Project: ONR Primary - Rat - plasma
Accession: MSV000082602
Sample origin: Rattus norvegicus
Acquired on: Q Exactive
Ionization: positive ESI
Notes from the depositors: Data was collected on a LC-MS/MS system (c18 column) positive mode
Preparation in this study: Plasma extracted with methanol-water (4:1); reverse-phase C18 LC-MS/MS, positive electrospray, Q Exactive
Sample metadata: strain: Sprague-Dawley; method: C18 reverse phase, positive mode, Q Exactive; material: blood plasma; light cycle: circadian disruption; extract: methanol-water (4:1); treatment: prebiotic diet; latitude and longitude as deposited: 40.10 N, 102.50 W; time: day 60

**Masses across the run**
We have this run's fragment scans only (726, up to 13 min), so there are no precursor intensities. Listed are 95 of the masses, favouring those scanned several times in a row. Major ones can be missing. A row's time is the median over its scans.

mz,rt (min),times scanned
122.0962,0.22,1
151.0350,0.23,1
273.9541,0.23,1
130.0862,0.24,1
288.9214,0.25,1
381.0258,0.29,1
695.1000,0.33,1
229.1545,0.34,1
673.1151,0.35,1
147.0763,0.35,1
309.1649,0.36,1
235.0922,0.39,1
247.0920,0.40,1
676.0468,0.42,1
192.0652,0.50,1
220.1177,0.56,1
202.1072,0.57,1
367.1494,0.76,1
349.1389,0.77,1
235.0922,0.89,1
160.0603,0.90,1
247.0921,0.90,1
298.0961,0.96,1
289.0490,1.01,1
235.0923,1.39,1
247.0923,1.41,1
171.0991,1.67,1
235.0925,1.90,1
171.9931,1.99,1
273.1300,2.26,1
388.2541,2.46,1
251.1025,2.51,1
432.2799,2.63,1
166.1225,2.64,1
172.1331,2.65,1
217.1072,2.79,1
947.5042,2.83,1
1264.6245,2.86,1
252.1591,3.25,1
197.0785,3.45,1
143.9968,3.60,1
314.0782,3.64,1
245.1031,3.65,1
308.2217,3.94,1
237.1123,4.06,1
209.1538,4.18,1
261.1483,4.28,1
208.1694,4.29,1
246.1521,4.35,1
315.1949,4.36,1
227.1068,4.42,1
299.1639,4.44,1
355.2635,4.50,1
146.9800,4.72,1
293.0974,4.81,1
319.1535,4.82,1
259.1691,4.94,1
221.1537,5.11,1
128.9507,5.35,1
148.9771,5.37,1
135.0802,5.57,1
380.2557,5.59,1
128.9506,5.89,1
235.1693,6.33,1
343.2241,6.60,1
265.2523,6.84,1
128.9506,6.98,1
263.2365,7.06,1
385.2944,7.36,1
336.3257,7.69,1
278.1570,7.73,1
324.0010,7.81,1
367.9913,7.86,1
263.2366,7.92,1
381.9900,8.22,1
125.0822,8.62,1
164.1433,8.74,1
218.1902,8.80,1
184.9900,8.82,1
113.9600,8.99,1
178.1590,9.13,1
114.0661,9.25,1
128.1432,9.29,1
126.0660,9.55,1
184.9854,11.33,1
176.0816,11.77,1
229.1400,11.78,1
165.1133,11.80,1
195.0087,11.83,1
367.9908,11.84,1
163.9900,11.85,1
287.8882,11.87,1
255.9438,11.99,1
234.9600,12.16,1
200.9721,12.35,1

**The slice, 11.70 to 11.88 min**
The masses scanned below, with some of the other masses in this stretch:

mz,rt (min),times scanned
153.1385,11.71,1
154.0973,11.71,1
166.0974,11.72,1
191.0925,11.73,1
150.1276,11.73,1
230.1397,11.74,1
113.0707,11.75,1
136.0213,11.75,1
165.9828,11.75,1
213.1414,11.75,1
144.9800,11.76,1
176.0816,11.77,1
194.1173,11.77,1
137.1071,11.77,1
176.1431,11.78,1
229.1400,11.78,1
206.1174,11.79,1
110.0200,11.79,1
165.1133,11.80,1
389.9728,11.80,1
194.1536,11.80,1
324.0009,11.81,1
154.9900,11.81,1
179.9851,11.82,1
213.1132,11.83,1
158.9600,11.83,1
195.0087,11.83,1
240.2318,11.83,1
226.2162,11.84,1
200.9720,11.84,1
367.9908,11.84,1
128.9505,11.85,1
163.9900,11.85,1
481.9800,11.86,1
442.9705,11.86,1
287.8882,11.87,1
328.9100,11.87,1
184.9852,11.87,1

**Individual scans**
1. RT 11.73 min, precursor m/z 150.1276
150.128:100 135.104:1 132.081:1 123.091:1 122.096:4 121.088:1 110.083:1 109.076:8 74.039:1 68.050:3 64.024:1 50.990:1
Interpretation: The ion is C10H16N+.

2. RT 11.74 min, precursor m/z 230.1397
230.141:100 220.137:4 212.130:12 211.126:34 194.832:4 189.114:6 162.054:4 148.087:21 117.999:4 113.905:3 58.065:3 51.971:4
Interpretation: The ion is C12H16N5+. This scan alone may not settle the call.

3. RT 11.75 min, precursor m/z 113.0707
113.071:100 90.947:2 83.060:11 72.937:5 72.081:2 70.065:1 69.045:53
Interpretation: [M+H]+ of C5H8N2O; best candidate, uncertain: OCCn1ccnc1. Estimated probability 0.57.
Ranked candidates for C5H8N2O [M+H]+:
OCCn1ccnc1: 0.57
other: 0.43
Peak formulas, by exact mass:
69.045 C3H5N2+ (C2H4O lost)
83.060 C4H7N2+ (CH2O lost)
113.071 C5H9N2O+ (precursor)

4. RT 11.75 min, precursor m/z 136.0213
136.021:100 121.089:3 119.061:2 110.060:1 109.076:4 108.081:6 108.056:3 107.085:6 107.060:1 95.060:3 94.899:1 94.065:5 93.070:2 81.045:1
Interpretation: Tentative composition C7H6NS+. The call may need more than this one scan.

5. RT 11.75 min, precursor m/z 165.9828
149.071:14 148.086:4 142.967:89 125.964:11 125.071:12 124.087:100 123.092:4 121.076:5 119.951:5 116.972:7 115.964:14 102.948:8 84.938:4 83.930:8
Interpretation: No formula scored well. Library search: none.

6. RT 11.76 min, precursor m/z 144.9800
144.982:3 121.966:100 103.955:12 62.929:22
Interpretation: Reads as inorganic or metal-containing ion. This scan alone may not settle the call. Estimated probability 0.78.

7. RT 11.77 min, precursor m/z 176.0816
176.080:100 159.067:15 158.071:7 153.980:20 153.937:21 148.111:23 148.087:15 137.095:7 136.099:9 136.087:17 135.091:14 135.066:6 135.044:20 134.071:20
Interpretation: Tentative composition C9H10N3O+. This ion alone may not settle the call.

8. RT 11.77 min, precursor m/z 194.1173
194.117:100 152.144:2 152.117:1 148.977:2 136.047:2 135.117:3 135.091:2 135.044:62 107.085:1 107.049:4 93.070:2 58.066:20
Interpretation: Tentatively (4-carboxyphenyl)methyl-trimethylazanium, C[N+](C)(C)Cc1ccc(C(=O)O)cc1 or a related isomer (C11H16NO2, [M]+). Estimated probability 0.52.
Ranked candidates for C11H16NO2 [M]+:
(4-carboxyphenyl)methyl-trimethylazanium, C[N+](C)(C)Cc1ccc(C(=O)O)cc1: 0.34
(3-carboxyphenyl)methyl-trimethylazanium, C[N+](C)(C)Cc1cccc(C(=O)O)c1: 0.06
other: 0.60
Peak formulas, by exact mass:
58.066 C3H8N+ (C8H8O2 lost)
107.049 C7H7O+ (C4H9NO lost)
135.044 C8H7O2+ (C3H9N lost)
135.117 C10H15+ (CHNO2 lost)
194.117 C11H16NO2+ (precursor)

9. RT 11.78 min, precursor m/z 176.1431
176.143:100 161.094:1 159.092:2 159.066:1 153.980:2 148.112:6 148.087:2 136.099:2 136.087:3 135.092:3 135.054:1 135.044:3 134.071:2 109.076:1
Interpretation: Tentative composition C12H18N+.

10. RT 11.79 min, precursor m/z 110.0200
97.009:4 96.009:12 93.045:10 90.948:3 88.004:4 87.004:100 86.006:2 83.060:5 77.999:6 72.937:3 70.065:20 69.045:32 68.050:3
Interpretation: No formula scored well. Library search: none.

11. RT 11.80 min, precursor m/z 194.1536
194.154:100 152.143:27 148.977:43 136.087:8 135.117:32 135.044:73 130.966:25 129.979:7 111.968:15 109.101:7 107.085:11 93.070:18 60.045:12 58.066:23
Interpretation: Likely formula C12H19NO ([M+H]+, ion C12H20NO+).

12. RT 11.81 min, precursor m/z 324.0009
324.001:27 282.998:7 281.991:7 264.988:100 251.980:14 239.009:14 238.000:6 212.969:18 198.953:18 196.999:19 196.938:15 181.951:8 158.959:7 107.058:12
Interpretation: Tentative formulas, best first: C10H11ClF3KNO3+, score 0.11. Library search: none.

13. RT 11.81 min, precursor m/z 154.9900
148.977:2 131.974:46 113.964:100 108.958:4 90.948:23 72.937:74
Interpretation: Reads as inorganic or metal-containing ion. Estimated probability 0.80.

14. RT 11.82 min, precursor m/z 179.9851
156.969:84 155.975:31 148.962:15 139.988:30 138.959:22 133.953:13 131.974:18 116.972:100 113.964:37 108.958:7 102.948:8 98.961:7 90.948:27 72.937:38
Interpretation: Probably not a sample metabolite as such: iron adduct ion, FeC5H6N3O+. Estimated probability 0.97.

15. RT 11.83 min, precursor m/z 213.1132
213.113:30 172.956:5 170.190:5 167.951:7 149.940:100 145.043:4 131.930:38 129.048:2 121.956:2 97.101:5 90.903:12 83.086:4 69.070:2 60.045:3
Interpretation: Reads as inorganic or metal-containing ion. Estimated probability 0.80.

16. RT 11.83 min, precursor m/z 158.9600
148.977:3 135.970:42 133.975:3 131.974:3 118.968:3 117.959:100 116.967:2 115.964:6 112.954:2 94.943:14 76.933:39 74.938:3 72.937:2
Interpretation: Reads as inorganic or metal-containing ion. Estimated probability 0.80.

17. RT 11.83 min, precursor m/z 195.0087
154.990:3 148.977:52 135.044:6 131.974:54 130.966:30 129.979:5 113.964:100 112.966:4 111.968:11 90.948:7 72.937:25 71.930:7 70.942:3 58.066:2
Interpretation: Reads as inorganic or metal-containing ion. Estimated probability 0.80.

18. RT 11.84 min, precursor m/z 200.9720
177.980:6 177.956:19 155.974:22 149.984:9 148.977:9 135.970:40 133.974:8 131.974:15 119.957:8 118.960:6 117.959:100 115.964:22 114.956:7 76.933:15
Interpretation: Reads as inorganic or metal-containing ion. Estimated probability 0.80.

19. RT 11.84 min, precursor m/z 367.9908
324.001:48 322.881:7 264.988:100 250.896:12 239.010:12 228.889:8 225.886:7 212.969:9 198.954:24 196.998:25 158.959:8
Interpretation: Probably not a sample metabolite as such: iron adduct ion, FeC9H14NO11+. Estimated probability 0.80.

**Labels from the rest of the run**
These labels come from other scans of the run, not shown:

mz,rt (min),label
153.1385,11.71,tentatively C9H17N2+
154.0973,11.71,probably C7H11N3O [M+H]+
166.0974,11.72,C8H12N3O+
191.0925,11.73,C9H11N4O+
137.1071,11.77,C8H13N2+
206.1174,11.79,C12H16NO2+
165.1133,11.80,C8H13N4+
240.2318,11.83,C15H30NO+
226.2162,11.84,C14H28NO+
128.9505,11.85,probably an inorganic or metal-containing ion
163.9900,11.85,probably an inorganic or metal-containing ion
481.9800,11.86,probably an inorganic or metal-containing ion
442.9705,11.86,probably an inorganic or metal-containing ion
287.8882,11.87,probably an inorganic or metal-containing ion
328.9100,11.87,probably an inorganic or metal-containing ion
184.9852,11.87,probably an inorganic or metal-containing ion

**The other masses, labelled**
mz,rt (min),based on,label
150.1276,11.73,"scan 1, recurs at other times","probably C10H16N+ (perhaps background, or a peak's tail)"
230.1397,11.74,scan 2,probably C12H16N5+
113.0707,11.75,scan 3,"tentatively OCCn1ccnc1, C5H8N2O [M+H]+"
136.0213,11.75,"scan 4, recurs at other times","tentatively C7H6NS+ (perhaps background, or a peak's tail)"
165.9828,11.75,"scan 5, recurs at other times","unlabelled (perhaps background, or a peak's tail)"
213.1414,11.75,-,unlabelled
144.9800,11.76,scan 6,probably an inorganic or metal-containing ion
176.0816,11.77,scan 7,tentatively C9H10N3O+
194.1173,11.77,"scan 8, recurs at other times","tentatively (4-carboxyphenyl)methyl-trimethylazanium or an isomer, C11H16NO2 [M]+, usually a lab contaminant (perhaps background, or a peak's tail)"
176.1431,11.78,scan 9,tentatively C12H18N+
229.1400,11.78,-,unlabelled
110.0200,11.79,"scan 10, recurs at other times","unlabelled (perhaps background, or a peak's tail)"
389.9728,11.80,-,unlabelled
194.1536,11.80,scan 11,probably C12H19NO [M+H]+
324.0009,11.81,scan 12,unlabelled
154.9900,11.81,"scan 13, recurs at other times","probably an inorganic or metal-containing ion (perhaps background, or a peak's tail)"
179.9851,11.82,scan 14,probably an iron adduct ion
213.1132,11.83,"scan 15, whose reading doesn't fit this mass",unlabelled
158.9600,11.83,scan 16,probably an inorganic or metal-containing ion
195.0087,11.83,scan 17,probably an inorganic or metal-containing ion
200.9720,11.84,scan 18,probably an inorganic or metal-containing ion
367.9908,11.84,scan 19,probably an iron adduct ion